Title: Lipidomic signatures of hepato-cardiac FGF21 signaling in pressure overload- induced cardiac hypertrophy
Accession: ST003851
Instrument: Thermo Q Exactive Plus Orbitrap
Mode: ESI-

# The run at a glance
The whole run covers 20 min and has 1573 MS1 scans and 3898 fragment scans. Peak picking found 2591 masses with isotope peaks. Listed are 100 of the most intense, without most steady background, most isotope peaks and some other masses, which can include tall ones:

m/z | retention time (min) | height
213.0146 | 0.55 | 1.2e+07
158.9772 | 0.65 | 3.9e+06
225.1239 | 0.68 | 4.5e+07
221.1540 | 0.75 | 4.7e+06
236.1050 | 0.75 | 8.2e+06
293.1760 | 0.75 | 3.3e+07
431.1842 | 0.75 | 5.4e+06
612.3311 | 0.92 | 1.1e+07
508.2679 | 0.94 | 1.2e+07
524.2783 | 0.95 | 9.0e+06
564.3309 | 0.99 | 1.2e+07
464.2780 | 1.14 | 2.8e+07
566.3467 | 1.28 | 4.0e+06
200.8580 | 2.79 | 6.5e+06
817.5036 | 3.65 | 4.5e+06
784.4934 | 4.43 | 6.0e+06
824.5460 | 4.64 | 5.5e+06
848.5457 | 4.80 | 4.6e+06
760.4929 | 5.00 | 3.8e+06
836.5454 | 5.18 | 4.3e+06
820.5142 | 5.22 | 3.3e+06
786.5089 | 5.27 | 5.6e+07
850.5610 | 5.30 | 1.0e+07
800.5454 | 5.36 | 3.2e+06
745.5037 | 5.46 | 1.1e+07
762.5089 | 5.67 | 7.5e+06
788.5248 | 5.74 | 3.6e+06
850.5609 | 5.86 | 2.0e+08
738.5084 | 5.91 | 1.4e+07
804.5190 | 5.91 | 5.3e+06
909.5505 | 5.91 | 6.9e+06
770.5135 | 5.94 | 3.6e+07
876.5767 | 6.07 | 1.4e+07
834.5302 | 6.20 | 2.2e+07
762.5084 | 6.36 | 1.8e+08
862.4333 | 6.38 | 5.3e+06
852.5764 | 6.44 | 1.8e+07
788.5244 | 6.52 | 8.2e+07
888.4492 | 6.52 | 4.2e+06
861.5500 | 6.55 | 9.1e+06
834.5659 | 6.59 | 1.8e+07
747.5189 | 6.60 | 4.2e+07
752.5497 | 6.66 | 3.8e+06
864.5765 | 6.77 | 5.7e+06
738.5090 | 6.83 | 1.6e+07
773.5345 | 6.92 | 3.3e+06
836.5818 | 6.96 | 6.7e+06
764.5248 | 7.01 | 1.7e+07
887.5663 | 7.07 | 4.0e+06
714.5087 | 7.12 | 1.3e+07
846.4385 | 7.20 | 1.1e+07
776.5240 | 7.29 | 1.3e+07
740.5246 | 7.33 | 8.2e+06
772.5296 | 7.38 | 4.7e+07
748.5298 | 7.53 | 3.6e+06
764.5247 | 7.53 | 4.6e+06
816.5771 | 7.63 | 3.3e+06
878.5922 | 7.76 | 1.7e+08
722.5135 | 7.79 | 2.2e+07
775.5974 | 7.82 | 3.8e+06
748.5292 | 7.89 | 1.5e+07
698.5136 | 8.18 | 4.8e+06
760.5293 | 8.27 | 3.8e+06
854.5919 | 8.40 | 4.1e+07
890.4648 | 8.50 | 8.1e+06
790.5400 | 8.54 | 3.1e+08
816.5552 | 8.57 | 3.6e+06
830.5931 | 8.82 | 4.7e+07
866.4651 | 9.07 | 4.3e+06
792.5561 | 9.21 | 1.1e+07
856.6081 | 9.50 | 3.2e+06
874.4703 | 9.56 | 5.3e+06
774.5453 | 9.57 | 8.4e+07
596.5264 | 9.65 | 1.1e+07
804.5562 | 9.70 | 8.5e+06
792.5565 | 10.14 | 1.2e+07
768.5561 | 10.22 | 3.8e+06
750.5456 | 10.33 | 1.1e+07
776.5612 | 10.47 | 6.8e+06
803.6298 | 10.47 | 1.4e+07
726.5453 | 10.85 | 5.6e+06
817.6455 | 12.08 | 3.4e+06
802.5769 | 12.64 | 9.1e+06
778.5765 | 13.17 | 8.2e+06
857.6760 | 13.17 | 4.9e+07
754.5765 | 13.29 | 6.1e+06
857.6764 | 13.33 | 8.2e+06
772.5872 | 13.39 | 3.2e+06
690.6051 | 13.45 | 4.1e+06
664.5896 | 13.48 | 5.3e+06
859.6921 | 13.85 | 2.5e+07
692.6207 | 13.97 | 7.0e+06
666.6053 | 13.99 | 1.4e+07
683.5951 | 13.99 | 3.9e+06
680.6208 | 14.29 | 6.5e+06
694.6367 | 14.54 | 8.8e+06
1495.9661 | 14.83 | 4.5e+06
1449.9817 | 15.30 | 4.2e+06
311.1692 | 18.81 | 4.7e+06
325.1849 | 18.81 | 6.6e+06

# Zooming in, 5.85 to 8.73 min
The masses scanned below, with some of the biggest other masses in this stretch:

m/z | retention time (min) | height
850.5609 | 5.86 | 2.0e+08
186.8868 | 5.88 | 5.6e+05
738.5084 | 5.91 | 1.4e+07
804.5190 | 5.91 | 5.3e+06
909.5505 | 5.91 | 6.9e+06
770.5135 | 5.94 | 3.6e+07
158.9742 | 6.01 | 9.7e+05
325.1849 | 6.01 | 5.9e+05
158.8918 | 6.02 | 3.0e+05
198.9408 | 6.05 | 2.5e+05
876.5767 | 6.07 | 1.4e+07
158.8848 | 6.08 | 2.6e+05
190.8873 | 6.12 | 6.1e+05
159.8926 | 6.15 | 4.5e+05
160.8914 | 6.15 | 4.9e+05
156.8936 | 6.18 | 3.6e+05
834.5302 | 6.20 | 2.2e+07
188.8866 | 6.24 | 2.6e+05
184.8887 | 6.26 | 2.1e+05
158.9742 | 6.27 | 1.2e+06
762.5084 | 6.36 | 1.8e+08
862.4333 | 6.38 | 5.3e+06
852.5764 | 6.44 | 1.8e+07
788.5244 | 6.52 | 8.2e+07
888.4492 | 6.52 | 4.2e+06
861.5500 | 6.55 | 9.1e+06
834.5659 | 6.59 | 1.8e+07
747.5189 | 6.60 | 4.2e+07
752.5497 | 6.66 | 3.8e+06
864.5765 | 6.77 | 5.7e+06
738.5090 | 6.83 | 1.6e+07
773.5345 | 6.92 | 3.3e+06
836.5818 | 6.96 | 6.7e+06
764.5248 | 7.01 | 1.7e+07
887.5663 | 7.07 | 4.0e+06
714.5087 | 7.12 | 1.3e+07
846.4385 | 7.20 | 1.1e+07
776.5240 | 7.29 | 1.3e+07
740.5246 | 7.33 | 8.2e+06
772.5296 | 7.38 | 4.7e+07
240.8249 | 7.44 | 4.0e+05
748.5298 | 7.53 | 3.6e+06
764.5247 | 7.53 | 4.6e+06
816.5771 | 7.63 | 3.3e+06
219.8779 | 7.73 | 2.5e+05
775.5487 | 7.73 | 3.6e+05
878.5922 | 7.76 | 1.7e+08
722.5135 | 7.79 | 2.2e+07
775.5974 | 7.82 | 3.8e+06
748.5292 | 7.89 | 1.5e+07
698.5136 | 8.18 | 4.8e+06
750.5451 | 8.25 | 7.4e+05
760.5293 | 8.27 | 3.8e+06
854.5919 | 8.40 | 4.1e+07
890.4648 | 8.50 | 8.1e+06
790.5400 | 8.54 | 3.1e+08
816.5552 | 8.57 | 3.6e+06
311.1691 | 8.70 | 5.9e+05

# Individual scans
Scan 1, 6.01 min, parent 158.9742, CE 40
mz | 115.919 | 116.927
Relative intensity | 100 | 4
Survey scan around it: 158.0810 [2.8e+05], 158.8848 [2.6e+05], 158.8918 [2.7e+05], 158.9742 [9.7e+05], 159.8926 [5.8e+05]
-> Likely inorganic or metal-containing ion.

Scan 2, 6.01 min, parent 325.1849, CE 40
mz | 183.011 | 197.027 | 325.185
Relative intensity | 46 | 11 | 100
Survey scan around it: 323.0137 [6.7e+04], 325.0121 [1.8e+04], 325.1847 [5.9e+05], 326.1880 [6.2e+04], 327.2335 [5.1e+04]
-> Tentatively 4-dodecan-6-ylbenzenesulfonic acid, CCCCCCC(CCCCC)c1ccc(S(=O)(=O)O)cc1 or a related isomer (C18H30O3S, [M-H]-). Class: Benzene and substituted derivatives.
Annotated peaks: m/z 183.011 C8H7O3S-; m/z 197.027 C9H9O3S-; m/z 325.185 precursor

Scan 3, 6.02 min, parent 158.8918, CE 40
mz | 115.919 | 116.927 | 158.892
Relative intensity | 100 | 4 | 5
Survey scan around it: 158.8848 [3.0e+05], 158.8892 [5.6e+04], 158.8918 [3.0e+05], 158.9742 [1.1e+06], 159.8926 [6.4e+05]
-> Likely inorganic or metal-containing ion. The spectrum may be mixed.

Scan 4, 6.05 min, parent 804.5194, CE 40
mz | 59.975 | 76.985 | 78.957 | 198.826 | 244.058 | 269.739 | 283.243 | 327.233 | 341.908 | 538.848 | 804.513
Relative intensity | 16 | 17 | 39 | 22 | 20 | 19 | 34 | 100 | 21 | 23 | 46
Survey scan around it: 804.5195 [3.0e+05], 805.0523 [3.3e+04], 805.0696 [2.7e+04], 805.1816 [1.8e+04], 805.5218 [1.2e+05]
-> Probably PS O-39:7, C45H76NO9P, as [M-H]-.

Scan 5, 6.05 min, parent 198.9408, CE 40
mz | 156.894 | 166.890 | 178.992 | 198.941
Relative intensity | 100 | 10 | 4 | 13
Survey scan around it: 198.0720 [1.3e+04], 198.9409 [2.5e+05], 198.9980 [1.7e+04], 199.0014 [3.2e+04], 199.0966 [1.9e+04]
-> Likely inorganic or metal-containing ion.

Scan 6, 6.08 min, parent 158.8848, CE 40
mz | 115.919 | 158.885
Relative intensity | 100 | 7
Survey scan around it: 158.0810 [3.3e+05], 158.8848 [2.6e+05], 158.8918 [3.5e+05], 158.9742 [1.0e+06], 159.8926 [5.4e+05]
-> Likely inorganic or metal-containing ion. The spectrum may be mixed.

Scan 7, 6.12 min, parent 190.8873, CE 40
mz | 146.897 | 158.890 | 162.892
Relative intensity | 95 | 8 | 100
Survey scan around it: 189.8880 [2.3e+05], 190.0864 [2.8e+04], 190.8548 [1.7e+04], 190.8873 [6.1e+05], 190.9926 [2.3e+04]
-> Likely inorganic or metal-containing ion.

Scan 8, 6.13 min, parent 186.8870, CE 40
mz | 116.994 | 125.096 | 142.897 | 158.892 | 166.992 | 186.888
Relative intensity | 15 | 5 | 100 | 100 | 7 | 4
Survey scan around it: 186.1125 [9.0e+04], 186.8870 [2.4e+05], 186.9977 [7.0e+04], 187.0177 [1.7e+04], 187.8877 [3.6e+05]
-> Likely inorganic or metal-containing ion.

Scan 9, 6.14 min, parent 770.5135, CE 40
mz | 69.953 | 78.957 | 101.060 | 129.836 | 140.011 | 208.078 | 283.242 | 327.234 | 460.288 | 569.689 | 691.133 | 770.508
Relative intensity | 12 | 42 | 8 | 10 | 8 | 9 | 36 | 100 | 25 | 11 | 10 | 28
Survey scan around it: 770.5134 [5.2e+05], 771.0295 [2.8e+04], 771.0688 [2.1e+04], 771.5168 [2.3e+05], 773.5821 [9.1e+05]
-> Likely formula C45H74NO7P ([M-H]-, ion C45H73NO7P-).

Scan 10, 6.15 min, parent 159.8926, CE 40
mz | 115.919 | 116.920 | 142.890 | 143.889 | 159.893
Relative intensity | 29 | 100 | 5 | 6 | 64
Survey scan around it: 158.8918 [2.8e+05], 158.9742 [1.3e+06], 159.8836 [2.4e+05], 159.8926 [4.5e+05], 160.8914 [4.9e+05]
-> Likely inorganic or metal-containing ion. The spectrum may be mixed.

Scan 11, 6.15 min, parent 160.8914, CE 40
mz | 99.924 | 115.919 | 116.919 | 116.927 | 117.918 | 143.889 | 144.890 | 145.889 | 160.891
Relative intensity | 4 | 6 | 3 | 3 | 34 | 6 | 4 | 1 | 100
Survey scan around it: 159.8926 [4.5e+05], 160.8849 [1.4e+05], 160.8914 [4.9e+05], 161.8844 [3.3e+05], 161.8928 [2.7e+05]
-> Likely inorganic or metal-containing ion.

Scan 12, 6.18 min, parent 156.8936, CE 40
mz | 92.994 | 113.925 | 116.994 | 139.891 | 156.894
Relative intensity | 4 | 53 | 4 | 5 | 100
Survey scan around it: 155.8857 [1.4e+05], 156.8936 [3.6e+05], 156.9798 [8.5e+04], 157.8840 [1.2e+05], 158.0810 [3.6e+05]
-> Likely inorganic or metal-containing ion.

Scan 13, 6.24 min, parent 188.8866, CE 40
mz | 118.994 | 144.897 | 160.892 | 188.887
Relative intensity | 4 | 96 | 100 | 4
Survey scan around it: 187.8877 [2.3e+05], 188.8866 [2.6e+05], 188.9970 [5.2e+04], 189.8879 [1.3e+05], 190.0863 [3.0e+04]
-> Likely inorganic or metal-containing ion.

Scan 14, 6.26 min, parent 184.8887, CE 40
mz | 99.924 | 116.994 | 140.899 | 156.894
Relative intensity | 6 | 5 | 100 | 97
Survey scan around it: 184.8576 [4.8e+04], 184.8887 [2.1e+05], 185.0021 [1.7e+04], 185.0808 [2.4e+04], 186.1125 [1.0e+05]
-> Likely inorganic or metal-containing ion.

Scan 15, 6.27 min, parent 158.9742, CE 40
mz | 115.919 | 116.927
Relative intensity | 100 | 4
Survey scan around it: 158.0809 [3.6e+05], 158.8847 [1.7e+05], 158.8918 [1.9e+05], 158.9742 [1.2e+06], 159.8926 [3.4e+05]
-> Likely inorganic or metal-containing ion.

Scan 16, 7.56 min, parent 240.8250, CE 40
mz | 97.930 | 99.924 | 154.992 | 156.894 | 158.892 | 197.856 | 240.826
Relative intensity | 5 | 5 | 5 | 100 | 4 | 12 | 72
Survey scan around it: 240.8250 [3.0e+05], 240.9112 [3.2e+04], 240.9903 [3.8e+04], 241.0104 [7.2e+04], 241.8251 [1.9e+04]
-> Likely inorganic or metal-containing ion.

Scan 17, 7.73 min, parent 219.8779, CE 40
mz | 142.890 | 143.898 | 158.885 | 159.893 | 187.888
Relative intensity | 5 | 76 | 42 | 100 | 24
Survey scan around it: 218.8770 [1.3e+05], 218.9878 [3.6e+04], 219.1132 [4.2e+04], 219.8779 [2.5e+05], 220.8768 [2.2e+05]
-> Likely inorganic or metal-containing ion.

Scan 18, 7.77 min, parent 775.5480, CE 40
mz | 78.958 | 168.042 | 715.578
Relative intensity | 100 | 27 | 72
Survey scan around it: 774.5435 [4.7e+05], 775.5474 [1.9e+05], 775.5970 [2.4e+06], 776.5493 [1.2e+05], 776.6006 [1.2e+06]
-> Ion formula C45H77NO7P-; adduct and structure open. The selected precursor is its M+1 isotope peak. The spectrum may be mixed.

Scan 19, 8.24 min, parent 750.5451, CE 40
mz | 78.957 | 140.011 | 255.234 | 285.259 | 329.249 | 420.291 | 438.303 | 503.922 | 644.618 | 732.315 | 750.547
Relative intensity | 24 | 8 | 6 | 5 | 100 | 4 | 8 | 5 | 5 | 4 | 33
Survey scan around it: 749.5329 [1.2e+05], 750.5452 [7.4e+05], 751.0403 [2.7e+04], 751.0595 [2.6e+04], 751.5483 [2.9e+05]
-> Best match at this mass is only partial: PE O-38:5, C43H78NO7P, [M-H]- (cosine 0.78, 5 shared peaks).

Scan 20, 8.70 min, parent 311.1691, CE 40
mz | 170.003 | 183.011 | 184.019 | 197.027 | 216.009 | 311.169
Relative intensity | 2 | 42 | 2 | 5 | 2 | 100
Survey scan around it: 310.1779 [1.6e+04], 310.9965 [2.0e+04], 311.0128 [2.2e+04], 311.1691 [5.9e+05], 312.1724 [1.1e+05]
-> Tentative composition C17H27O3S-. The call may need more than this one scan.
Annotated peaks: m/z 183.011 C8H7O3S-; m/z 197.027 C9H9O3S-; m/z 311.169 precursor
Candidates for C17H28O3S [M-H]-, with the chance of each: 4-undecan-3-ylbenzenesulfonic acid, CCCCCCCCC(CC)c1ccc(S(=O)(=O)O)cc1: 9%; 4-undecan-6-ylbenzenesulfonic acid, CCCCCC(CCCCC)c1ccc(S(=O)(=O)O)cc1: 8%; C11-LAS, CCCCCCC(CCCC)c1ccc(S(=O)(=O)O)cc1: 5%; 4-undecan-2-ylbenzenesulfonic acid, CCCCCCCCCC(C)c1ccc(S(=O)(=O)O)cc1: 5%; none of these: 73%

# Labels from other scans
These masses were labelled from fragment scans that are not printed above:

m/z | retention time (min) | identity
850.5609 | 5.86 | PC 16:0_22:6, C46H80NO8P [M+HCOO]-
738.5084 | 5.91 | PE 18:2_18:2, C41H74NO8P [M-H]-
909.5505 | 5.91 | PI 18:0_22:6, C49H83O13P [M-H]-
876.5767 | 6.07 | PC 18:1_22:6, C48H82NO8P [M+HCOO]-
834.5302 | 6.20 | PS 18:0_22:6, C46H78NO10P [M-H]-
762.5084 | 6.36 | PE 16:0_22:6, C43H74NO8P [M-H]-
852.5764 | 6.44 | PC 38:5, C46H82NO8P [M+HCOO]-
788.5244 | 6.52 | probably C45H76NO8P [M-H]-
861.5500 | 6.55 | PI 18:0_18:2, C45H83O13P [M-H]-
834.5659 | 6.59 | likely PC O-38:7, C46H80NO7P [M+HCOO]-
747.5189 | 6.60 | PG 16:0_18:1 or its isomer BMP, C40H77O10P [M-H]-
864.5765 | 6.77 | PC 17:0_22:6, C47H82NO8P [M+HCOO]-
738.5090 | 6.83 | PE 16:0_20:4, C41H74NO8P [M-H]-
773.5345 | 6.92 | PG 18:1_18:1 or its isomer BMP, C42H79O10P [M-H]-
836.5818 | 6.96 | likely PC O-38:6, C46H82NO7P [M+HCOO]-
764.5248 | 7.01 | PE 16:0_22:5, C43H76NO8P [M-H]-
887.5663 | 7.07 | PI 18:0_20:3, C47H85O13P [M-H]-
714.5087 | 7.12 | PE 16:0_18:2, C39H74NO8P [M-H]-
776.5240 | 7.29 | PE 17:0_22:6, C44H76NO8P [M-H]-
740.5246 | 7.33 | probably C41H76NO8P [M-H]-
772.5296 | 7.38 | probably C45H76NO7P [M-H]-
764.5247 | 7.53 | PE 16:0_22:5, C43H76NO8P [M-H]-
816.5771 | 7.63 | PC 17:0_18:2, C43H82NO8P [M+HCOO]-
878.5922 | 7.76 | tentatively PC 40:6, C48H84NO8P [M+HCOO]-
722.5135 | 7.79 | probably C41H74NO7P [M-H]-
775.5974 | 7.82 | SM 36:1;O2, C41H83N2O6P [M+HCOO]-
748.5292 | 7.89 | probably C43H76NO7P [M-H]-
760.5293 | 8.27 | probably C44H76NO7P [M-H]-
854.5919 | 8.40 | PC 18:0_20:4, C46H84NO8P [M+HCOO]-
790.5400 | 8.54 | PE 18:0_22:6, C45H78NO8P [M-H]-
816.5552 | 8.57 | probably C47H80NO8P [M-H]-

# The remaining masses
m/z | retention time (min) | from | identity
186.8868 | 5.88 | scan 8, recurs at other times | probably an inorganic or metal-containing ion (perhaps background, or a peak's tail)
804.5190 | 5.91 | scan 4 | likely PS O-39:7, C45H76NO9P [M-H]-
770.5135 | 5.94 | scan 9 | probably C45H74NO7P [M-H]-
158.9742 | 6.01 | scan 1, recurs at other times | probably an inorganic or metal-containing ion (perhaps background, or a peak's tail)
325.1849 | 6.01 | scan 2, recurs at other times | tentatively 4-dodecan-6-ylbenzenesulfonic acid or an isomer, C18H30O3S [M-H]-, usually a lab contaminant (perhaps background, or a peak's tail)
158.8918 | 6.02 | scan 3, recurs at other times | probably an inorganic or metal-containing ion (perhaps background, or a peak's tail)
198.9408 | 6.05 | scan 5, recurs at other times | probably an inorganic or metal-containing ion (perhaps background, or a peak's tail)
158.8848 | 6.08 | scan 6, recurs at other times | probably an inorganic or metal-containing ion (perhaps background, or a peak's tail)
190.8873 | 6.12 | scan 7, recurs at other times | probably an inorganic or metal-containing ion (perhaps background, or a peak's tail)
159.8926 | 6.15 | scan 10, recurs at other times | probably an inorganic or metal-containing ion (perhaps background, or a peak's tail)
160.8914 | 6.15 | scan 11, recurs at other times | probably an inorganic or metal-containing ion (perhaps background, or a peak's tail)
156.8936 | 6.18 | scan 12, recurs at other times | probably an inorganic or metal-containing ion (perhaps background, or a peak's tail)
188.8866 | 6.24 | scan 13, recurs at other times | probably an inorganic or metal-containing ion (perhaps background, or a peak's tail)
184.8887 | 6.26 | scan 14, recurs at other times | probably an inorganic or metal-containing ion (perhaps background, or a peak's tail)
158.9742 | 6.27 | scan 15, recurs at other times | probably an inorganic or metal-containing ion (perhaps background, or a peak's tail)
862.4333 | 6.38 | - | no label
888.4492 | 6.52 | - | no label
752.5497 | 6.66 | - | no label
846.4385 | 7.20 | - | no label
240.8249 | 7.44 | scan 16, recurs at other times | probably an inorganic or metal-containing ion (perhaps background, or a peak's tail)
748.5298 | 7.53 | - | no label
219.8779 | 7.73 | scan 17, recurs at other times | probably an inorganic or metal-containing ion (perhaps background, or a peak's tail)
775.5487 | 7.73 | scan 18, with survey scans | probably an isotope peak of 774.5457
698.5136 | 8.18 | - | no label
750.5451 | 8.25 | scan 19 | no label
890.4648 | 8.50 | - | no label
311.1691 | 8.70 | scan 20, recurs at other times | tentatively C17H27O3S- (perhaps background, or a peak's tail)